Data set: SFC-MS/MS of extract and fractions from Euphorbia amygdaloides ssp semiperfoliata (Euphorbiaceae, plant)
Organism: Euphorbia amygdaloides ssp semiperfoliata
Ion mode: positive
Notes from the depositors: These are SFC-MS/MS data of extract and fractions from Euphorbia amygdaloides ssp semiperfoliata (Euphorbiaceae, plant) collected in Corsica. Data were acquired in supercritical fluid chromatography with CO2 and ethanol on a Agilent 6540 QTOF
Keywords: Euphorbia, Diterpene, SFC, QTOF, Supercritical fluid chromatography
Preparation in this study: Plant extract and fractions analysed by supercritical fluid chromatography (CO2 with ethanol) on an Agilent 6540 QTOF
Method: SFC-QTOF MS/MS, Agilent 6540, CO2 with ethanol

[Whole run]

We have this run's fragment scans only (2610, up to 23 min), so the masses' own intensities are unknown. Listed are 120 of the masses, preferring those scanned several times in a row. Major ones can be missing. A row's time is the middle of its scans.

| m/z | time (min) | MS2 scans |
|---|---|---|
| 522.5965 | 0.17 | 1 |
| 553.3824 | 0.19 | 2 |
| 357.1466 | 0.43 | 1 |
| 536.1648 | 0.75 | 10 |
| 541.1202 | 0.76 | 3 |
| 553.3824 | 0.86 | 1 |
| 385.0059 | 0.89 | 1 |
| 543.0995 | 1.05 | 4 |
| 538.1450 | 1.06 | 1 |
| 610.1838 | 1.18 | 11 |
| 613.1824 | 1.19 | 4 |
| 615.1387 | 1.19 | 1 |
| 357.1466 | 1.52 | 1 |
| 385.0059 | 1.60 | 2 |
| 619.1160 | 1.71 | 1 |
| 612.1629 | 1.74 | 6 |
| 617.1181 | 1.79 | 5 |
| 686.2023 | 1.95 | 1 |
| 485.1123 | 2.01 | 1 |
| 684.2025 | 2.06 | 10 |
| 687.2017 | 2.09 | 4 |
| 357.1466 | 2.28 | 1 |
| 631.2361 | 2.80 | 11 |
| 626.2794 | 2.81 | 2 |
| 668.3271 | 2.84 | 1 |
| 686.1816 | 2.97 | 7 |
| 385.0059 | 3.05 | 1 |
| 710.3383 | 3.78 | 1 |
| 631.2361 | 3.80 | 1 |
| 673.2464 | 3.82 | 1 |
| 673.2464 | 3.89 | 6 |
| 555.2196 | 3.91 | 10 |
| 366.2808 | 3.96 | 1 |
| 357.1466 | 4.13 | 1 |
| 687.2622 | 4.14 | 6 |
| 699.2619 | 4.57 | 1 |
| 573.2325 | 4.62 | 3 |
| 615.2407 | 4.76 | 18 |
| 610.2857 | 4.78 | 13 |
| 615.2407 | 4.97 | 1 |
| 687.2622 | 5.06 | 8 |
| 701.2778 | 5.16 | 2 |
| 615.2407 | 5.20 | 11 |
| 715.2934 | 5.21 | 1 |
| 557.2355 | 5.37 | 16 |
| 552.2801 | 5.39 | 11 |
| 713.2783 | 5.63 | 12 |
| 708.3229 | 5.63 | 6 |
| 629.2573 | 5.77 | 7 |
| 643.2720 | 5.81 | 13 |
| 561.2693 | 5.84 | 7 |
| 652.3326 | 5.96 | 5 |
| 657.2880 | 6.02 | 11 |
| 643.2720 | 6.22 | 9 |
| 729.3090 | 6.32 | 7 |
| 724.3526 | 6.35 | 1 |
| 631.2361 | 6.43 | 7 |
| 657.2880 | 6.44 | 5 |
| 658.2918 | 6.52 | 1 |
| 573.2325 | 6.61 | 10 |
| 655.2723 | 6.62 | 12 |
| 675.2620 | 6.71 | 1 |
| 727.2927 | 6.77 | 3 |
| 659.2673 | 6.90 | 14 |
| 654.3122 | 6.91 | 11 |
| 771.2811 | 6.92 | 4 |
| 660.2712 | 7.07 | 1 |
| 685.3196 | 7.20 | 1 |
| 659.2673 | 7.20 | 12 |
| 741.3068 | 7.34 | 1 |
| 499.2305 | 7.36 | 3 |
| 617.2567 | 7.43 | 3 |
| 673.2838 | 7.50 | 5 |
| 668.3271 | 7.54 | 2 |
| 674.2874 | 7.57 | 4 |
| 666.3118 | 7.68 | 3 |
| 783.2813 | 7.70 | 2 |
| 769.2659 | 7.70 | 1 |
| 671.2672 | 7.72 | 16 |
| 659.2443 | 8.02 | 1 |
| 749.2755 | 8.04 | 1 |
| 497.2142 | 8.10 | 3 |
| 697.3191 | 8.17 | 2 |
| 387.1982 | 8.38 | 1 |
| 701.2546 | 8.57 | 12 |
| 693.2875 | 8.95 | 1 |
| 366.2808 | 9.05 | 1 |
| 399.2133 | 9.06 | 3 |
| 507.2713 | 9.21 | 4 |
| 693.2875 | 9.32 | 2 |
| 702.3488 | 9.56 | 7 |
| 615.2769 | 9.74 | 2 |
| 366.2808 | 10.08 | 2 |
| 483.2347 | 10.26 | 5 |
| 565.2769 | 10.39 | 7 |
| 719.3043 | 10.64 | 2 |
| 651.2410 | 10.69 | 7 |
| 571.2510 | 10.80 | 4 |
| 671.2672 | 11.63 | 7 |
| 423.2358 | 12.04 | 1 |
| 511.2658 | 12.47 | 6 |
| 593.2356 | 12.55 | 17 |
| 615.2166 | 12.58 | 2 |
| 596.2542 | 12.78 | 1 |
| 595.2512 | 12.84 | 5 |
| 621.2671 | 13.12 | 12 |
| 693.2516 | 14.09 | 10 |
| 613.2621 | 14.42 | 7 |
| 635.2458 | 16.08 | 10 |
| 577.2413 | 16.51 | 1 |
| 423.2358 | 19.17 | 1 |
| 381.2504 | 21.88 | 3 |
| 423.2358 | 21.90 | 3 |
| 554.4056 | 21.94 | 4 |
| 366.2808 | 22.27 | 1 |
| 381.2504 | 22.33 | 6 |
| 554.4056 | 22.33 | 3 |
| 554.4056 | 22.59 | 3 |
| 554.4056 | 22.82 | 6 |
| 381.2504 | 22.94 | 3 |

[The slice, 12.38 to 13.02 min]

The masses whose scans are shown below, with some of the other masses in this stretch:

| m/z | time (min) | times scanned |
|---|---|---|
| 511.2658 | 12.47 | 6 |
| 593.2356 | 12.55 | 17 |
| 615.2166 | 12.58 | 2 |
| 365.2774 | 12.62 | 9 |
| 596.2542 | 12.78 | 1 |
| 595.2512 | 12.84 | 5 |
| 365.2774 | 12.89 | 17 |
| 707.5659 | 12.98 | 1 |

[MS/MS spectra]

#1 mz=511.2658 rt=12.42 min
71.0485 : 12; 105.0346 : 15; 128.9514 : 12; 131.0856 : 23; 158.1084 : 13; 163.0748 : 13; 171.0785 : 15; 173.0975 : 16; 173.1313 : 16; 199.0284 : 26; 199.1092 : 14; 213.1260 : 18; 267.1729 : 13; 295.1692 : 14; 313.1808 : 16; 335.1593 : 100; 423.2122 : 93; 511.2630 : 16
Tentative composition C28H40NaO7+. Estimated probability 0.66.
Assigned peaks: 71.0485 = C4H7O+; 105.0346 = C7H5O+; 131.0856 = C10H11+; 163.0748 = C10H11O2+; 171.0785 = C10H12NaO+; 173.0975 = C12H13O+; 199.1092 = C12H16NaO+; 313.1808 = C20H25O3+; 335.1593 = C20H24NaO3+; 423.2122 = C24H32NaO5+; 511.2630 = precursor

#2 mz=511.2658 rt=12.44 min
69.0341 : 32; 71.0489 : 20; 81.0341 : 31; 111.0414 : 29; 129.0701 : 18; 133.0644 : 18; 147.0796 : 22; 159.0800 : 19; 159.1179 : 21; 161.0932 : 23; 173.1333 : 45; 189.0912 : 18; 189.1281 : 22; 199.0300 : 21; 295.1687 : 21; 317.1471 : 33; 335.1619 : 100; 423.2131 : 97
[M+Na]+ of C28H40O7; best candidate, uncertain: Hydrocortisone buteprate, CCCC(=O)OC1(C(=O)COC(=O)CC)CCC2C3CCC4=CC(=O)CCC4(C)C3C(O)CC21C. Estimated probability 0.62.
Chance of each structure for C28H40O7 [M+Na]+: Hydrocortisone buteprate, CCCC(=O)OC1(C(=O)COC(=O)CC)CCC2C3CCC4=CC(=O)CCC4(C)C3C(O)CC21C, p=62%; not listed, p=38%
Assigned peaks: 69.0341 = C4H5O+; 71.0489 = C4H7O+; 81.0341 = C5H5O+; 111.0414 = C4H8NaO2+; 129.0701 = C10H9+; 133.0644 = C9H9O+; 159.0800 = C11H11O+; 159.1179 = C12H15+; 161.0932 = C9H14NaO+; 173.1333 = C13H17+; 189.0912 = C12H13O2+; 189.1281 = C13H17O+; 335.1619 = C20H24NaO3+

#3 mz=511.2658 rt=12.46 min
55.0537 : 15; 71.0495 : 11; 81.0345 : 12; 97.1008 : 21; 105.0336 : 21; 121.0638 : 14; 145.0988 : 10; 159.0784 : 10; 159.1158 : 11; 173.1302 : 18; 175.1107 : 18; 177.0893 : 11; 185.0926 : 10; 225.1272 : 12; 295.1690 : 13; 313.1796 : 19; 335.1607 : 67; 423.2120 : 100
Tentative composition C28H40NaO7+. Estimated probability 0.66.
Chance of each structure for C28H40O7 [M+Na]+: Hydrocortisone buteprate, CCCC(=O)OC1(C(=O)COC(=O)CC)CCC2C3CCC4=CC(=O)CCC4(C)C3C(O)CC21C, p=24%; not listed, p=76%
Assigned peaks: 55.0537 = C4H7+; 71.0495 = C4H7O+; 81.0345 = C5H5O+; 97.1008 = C7H13+; 105.0336 = C7H5O+; 159.0784 = C9H12NaO+; 185.0926 = C11H14NaO+; 335.1607 = C20H24NaO3+; 423.2120 = C24H32NaO5+

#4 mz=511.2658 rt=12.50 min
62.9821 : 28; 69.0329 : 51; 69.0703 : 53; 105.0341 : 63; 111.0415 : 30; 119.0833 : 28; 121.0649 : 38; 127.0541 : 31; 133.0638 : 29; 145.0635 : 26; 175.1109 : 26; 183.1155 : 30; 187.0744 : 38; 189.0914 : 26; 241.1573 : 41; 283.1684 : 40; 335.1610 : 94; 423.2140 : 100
Tentative composition C28H40NaO7+. Estimated probability 0.66.
Assigned peaks: 69.0329 = C4H5O+; 69.0703 = C5H9+; 105.0341 = C7H5O+; 111.0415 = C4H8NaO2+; 121.0649 = C8H9O+; 127.0541 = C10H7+; 189.0914 = C12H13O2+; 335.1610 = C20H24NaO3+

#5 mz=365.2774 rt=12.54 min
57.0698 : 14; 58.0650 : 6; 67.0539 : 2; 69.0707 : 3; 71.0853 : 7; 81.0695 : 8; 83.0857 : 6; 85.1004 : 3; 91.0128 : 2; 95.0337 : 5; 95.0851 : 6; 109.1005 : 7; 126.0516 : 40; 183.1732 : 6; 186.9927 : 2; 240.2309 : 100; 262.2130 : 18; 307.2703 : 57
Likely Lauramidopropyl betaine, CCCCCCCCCCCC(=O)NCCC[N+](C)(C)CC(=O)[O-] or a close isomer (C19H38N2O3, [M+Na]+). Estimated probability 0.75. Likely class: Carboxylic acids and derivatives.
Assigned peaks: 57.0698 = C4H9+; 58.0650 = C3H8N+; 71.0853 = C5H11+; 81.0695 = C6H9+; 83.0857 = C6H11+; 95.0851 = C7H11+; 109.1005 = C8H13+; 126.0516 = C4H9NNaO2+; 183.1732 = C12H23O+; 240.2309 = C15H30NO+; 262.2130 = C15H29NNaO+; 307.2703 = C17H36N2NaO+

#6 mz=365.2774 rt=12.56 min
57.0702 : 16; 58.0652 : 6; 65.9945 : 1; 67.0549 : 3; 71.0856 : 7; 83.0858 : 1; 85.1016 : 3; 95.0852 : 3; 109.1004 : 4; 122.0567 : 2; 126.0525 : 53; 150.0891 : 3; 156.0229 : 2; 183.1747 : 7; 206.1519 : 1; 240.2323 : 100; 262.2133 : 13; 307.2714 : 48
Likely Lauramidopropyl betaine, CCCCCCCCCCCC(=O)NCCC[N+](C)(C)CC(=O)[O-] or a close isomer (C19H38N2O3, [M+Na]+). Estimated probability 0.76. Likely class: Carboxylic acids and derivatives.
Assigned peaks: 57.0702 = C4H9+; 58.0652 = C3H8N+; 71.0856 = C5H11+; 126.0525 = C4H9NNaO2+; 183.1747 = C12H23O+; 240.2323 = C15H30NO+; 262.2133 = C15H29NNaO+

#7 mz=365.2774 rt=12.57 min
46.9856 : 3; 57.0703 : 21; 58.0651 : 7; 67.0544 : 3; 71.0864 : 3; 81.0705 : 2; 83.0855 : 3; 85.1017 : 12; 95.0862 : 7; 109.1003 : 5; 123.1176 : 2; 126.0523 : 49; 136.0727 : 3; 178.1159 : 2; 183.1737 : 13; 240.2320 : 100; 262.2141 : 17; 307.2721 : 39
Likely Lauramidopropyl betaine, CCCCCCCCCCCC(=O)NCCC[N+](C)(C)CC(=O)[O-] or a close isomer (C19H38N2O3, [M+Na]+). Estimated probability 0.86. Likely class: Carboxylic acids and derivatives.
Assigned peaks: 57.0703 = C4H9+; 58.0651 = C3H8N+; 85.1017 = C6H13+; 95.0862 = C7H11+; 126.0523 = C4H9NNaO2+; 183.1737 = C12H23O+; 240.2320 = C15H30NO+

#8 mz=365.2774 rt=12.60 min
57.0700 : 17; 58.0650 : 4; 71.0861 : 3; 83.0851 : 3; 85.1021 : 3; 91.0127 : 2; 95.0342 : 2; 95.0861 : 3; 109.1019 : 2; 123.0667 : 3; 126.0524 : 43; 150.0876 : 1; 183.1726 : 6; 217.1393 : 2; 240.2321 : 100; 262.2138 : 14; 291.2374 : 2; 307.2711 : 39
Likely Lauramidopropyl betaine, CCCCCCCCCCCC(=O)NCCC[N+](C)(C)CC(=O)[O-] or a close isomer (C19H38N2O3, [M+Na]+). Estimated probability 0.76. Likely class: Carboxylic acids and derivatives.
Assigned peaks: 57.0700 = C4H9+; 126.0524 = C4H9NNaO2+; 183.1726 = C12H23O+; 240.2321 = C15H30NO+; 262.2138 = C15H29NNaO+; 307.2711 = C17H36N2NaO+

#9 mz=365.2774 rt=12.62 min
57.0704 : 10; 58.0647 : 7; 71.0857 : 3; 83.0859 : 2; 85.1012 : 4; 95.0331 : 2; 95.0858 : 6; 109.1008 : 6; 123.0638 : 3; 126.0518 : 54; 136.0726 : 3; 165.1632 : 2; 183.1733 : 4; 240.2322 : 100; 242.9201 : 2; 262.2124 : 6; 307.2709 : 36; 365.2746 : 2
Likely Lauramidopropyl betaine, CCCCCCCCCCCC(=O)NCCC[N+](C)(C)CC(=O)[O-] or a close isomer (C19H38N2O3, [M+Na]+). Estimated probability 0.75. Likely class: Carboxylic acids and derivatives.
Assigned peaks: 57.0704 = C4H9+; 58.0647 = C3H8N+; 95.0858 = C7H11+; 109.1008 = C8H13+; 126.0518 = C4H9NNaO2+; 183.1733 = C12H23O+; 240.2322 = C15H30NO+; 262.2124 = C15H29NNaO+; 307.2709 = C17H36N2NaO+; 365.2746 = precursor

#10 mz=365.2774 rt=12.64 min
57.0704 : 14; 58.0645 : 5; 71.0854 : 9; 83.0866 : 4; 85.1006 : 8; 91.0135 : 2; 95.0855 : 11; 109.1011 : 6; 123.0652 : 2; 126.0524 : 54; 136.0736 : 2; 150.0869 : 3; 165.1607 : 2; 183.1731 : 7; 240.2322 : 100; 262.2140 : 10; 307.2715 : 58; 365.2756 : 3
Likely Lauramidopropyl betaine, CCCCCCCCCCCC(=O)NCCC[N+](C)(C)CC(=O)[O-] or a close isomer (C19H38N2O3, [M+Na]+). Estimated probability 0.86. Likely class: Carboxylic acids and derivatives.
Assigned peaks: 57.0704 = C4H9+; 58.0645 = C3H8N+; 71.0854 = C5H11+; 83.0866 = C6H11+; 85.1006 = C6H13+; 95.0855 = C7H11+; 109.1011 = C8H13+; 126.0524 = C4H9NNaO2+; 183.1731 = C12H23O+; 240.2322 = C15H30NO+; 365.2756 = precursor

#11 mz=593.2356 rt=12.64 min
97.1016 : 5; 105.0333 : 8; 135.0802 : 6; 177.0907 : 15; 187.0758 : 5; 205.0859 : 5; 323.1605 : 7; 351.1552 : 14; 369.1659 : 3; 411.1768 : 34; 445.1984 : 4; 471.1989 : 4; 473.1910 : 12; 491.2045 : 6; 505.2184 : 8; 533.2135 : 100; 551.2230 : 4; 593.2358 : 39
C31H38NaO10+; most likely C31H38O10 as [M+Na]+. No structure assigned. Estimated probability 0.98. Likely class: Prenol lipids.
Assigned peaks: 97.1016 = C7H13+; 105.0333 = C7H5O+; 135.0802 = C9H11O+; 177.0907 = C11H13O2+; 187.0758 = C12H11O2+; 205.0859 = C12H13O3+; 323.1605 = C19H24NaO3+; 351.1552 = C20H24NaO4+; 473.1910 = C27H30NaO6+; 533.2135 = C29H34NaO8+; 593.2358 = precursor

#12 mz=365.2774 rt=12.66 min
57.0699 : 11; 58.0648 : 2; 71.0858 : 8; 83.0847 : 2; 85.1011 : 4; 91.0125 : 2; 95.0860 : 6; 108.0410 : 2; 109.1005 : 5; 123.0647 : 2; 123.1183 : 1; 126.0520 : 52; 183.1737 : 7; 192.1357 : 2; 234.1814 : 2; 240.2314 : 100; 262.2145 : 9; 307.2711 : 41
Likely Lauramidopropyl betaine, CCCCCCCCCCCC(=O)NCCC[N+](C)(C)CC(=O)[O-] or a close isomer (C19H38N2O3, [M+Na]+). Estimated probability 0.75.
Assigned peaks: 57.0699 = C4H9+; 71.0858 = C5H11+; 85.1011 = C6H13+; 95.0860 = C7H11+; 109.1005 = C8H13+; 126.0520 = C4H9NNaO2+; 183.1737 = C12H23O+; 240.2314 = C15H30NO+; 307.2711 = C17H36N2NaO+

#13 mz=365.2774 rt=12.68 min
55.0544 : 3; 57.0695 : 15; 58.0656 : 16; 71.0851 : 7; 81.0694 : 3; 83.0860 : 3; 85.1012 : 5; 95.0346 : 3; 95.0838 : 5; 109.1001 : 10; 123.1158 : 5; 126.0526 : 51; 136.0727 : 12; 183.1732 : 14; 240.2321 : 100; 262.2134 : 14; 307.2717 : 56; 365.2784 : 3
Likely Lauramidopropyl betaine, CCCCCCCCCCCC(=O)NCCC[N+](C)(C)CC(=O)[O-] or a close isomer (C19H38N2O3, [M+Na]+). Estimated probability 0.74. Likely class: Carboxylic acids and derivatives.
Assigned peaks: 57.0695 = C4H9+; 58.0656 = C3H8N+; 71.0851 = C5H11+; 85.1012 = C6H13+; 126.0526 = C4H9NNaO2+; 136.0727 = C6H11NNaO+; 183.1732 = C12H23O+; 240.2321 = C15H30NO+; 262.2134 = C15H29NNaO+; 365.2784 = precursor

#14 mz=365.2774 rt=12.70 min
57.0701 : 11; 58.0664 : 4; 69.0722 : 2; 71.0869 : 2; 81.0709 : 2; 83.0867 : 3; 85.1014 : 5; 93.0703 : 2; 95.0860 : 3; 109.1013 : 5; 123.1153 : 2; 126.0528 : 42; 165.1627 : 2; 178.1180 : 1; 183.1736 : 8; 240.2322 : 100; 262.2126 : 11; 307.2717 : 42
Likely Lauramidopropyl betaine, CCCCCCCCCCCC(=O)NCCC[N+](C)(C)CC(=O)[O-] or a close isomer (C19H38N2O3, [M+Na]+). Estimated probability 0.75. Likely class: Carboxylic acids and derivatives.
Assigned peaks: 57.0701 = C4H9+; 85.1014 = C6H13+; 109.1013 = C8H13+; 126.0528 = C4H9NNaO2+; 183.1736 = C12H23O+; 240.2322 = C15H30NO+; 262.2126 = C15H29NNaO+

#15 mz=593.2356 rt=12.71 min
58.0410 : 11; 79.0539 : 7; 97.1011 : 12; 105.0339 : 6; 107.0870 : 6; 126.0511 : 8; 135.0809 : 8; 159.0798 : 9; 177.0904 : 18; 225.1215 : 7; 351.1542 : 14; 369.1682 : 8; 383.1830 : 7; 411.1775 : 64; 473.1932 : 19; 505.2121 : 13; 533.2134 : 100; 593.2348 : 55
C31H38NaO10+; most likely C31H38O10 as [M+Na]+. No structure assigned. Estimated probability 0.95.
Assigned peaks: 79.0539 = C6H7+; 97.1011 = C7H13+; 105.0339 = C7H5O+; 107.0870 = C8H11+; 135.0809 = C9H11O+; 159.0798 = C11H11O+; 177.0904 = C11H13O2+; 351.1542 = C20H24NaO4+; 533.2134 = C29H34NaO8+; 593.2348 = precursor

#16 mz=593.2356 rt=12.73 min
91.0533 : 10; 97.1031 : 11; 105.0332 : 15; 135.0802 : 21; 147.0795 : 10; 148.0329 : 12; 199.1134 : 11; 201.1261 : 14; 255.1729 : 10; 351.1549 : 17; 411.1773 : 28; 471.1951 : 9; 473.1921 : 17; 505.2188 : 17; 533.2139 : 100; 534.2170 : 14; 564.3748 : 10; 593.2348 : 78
Ion formula C31H38NaO10+; adduct and structure open. Estimated probability 0.96.
Assigned peaks: 105.0332 = C7H5O+; 135.0802 = C9H11O+; 199.1134 = C14H15O+; 351.1549 = C20H24NaO4+; 471.1951 = C24H32NaO8+; 533.2139 = C29H34NaO8+; 593.2348 = precursor

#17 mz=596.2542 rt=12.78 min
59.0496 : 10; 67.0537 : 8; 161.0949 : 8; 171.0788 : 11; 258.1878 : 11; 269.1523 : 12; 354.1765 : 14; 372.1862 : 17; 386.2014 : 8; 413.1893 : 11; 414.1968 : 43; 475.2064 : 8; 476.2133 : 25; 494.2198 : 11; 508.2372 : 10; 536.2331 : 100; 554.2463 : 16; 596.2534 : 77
C31H40NaO10+; most likely C31H40O10 as [M+Na]+. No structure assigned. What was isolated is the M+1 isotope of that ion. Estimated probability 0.90.

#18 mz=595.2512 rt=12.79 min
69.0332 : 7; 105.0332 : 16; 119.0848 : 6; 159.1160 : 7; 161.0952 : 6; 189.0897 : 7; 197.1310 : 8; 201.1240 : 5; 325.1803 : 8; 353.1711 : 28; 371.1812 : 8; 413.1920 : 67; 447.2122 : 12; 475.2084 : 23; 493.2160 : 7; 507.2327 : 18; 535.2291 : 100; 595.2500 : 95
C31H40NaO10+; most likely C31H40O10 as [M+Na]+. No structure assigned. Estimated probability 0.98.
Chance of each structure for C31H40O10 [M+Na]+: COC1CC2OCC2(OC(C)=O)C2C(OC(=O)c3ccccc3)C3(O)CC(O)C(C)C(=C(CO)C(=O)C12C)C3(C)C, p=8%; CC(=O)OC1CC(OC(C)=O)C2(C)OC2C2C(OC(=O)c3ccccc3)C(C)CC23OC(C(=O)C1(C)C)C(C)C3O, p=5%; not listed, p=87%
Assigned peaks: 69.0332 = C4H5O+; 105.0332 = C7H5O+; 119.0848 = C9H11+; 159.1160 = C12H15+; 201.1240 = C12H18NaO+; 353.1711 = C20H26NaO4+; 371.1812 = C20H28NaO5+; 493.2160 = C27H34NaO7+; 535.2291 = C29H36NaO8+; 595.2500 = precursor

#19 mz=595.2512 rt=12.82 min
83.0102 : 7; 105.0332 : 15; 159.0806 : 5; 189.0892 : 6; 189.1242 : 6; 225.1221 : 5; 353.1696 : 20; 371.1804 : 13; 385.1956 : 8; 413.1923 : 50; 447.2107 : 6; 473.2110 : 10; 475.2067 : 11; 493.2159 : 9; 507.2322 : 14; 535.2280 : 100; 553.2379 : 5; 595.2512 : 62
C31H40NaO10+; most likely C31H40O10 as [M+Na]+. No structure assigned. Estimated probability 0.94. Likely class: Prenol lipids.
Assigned peaks: 83.0102 = C2H4NaO2+; 105.0332 = C7H5O+; 159.0806 = C11H11O+; 189.1242 = C11H18NaO+; 353.1696 = C20H26NaO4+; 371.1804 = C20H28NaO5+; 447.2107 = C26H32NaO5+; 473.2110 = C24H34NaO8+; 475.2067 = C27H32NaO6+; 493.2159 = C27H34NaO7+; 507.2322 = C28H36NaO7+; 535.2280 = C29H36NaO8+; 553.2379 = C29H38NaO9+; 595.2512 = precursor

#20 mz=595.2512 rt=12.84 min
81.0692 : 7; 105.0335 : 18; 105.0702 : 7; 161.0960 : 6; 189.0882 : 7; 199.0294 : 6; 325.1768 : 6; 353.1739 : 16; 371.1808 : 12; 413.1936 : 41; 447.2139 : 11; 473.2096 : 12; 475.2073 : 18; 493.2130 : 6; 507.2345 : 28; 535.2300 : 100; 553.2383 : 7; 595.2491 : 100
C31H40NaO10+; most likely C31H40O10 as [M+Na]+. No structure assigned. Estimated probability 0.94.
Assigned peaks: 81.0692 = C6H9+; 105.0335 = C7H5O+; 105.0702 = C8H9+; 161.0960 = C11H13O+; 189.0882 = C10H14NaO2+; 371.1808 = C20H28NaO5+; 535.2300 = C29H36NaO8+; 553.2383 = C29H38NaO9+; 595.2491 = precursor

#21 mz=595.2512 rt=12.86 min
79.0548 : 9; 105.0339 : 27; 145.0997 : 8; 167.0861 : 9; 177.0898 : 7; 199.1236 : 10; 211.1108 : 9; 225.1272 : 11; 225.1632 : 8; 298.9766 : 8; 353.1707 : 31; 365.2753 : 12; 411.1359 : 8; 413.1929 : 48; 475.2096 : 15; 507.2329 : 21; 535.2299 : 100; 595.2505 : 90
C31H40NaO10+; most likely C31H40O10 as [M+Na]+. No structure assigned. Estimated probability 0.97.
Chance of each structure for C31H40O10 [M+Na]+: COC1CC2OCC2(OC(C)=O)C2C(OC(=O)c3ccccc3)C3(O)CC(O)C(C)C(=C(CO)C(=O)C12C)C3(C)C, p=8%; CC(=O)OC1CC(OC(C)=O)C2(C)OC2C2C(OC(=O)c3ccccc3)C(C)CC23OC(C(=O)C1(C)C)C(C)C3O, p=5%; COC1C(=O)C2(C)C(OC)CC3OCC3(OC(C)=O)C2C(OC(=O)c2ccccc2)C2(O)CC(O)C(C)=C1C2(C)C, p=4%; CCOC1C(=O)C2(C)C(O)CC3OCC3(OC(C)=O)C2C(OC(=O)c2ccccc2)C2(O)CC(O)C(C)=C1C2(C)C, p=3%; not listed, p=80%
Assigned peaks: 79.0548 = C6H7+; 105.0339 = C7H5O+; 167.0861 = C13H11+; 353.1707 = C20H26NaO4+; 535.2299 = C29H36NaO8+; 595.2505 = precursor

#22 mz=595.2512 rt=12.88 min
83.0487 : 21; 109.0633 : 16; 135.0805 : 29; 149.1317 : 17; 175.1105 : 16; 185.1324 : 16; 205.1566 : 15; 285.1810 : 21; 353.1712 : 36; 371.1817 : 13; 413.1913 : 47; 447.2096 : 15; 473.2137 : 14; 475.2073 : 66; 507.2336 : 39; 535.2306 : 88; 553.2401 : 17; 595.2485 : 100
C31H40NaO10+; most likely C31H40O10 as [M+Na]+. No structure assigned. Estimated probability 0.94.
Assigned peaks: 83.0487 = C5H7O+; 135.0805 = C9H11O+; 149.1317 = C11H17+; 185.1324 = C14H17+; 205.1566 = C12H22NaO+; 285.1810 = C17H26NaO2+; 353.1712 = C20H26NaO4+; 535.2306 = C29H36NaO8+; 553.2401 = C29H38NaO9+; 595.2485 = precursor

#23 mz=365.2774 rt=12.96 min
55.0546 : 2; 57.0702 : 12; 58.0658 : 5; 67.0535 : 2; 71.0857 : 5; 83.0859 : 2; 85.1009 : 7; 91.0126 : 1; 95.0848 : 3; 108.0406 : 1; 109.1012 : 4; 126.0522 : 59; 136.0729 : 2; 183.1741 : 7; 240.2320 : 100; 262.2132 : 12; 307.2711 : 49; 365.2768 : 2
Likely Lauramidopropyl betaine, CCCCCCCCCCCC(=O)NCCC[N+](C)(C)CC(=O)[O-] or a close isomer (C19H38N2O3, [M+Na]+). Estimated probability 0.76. Likely class: Carboxylic acids and derivatives.
Assigned peaks: 57.0702 = C4H9+; 58.0658 = C3H8N+; 71.0857 = C5H11+; 85.1009 = C6H13+; 109.1012 = C8H13+; 126.0522 = C4H9NNaO2+; 183.1741 = C12H23O+; 240.2320 = C15H30NO+; 262.2132 = C15H29NNaO+; 307.2711 = C17H36N2NaO+; 365.2768 = precursor

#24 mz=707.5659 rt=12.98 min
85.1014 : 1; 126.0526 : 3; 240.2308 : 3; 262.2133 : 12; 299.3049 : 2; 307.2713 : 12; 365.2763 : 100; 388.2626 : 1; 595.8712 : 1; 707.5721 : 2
Ion formula C38H76N4NaO6+; adduct and structure open. Estimated probability 0.98.

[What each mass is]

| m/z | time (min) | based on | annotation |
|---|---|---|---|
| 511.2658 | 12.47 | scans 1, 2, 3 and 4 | tentatively Hydrocortisone buteprate, C28H40O7 [M+Na]+ |
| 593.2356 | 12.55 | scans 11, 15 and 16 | probably C31H38O10 [M+Na]+ |
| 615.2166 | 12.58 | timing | probably [M+2Na-H]+ of the molecule that gives 593.2356 (C31H38O10) |
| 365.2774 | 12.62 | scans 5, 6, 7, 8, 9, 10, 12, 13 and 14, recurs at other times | likely Lauramidopropyl betaine or an isomer, C19H38N2O3 [M+Na]+, usually a lab contaminant (perhaps background, or a peak's tail) |
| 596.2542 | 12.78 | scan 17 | perhaps an isotope peak of C31H40NaO10+ |
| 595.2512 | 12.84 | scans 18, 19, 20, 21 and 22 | probably C31H40O10 [M+Na]+ |
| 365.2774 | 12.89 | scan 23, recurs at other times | likely Lauramidopropyl betaine or an isomer, C19H38N2O3 [M+Na]+, usually a lab contaminant (perhaps background, or a peak's tail) |
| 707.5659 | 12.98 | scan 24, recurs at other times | C38H76N4NaO6+ (perhaps background, or a peak's tail) |

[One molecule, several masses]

- At 12.55 min, 2 masses probably come from one molecule, C31H38O10: 593.2356 [M+Na]+ and 615.2166 [M+2Na-H]+.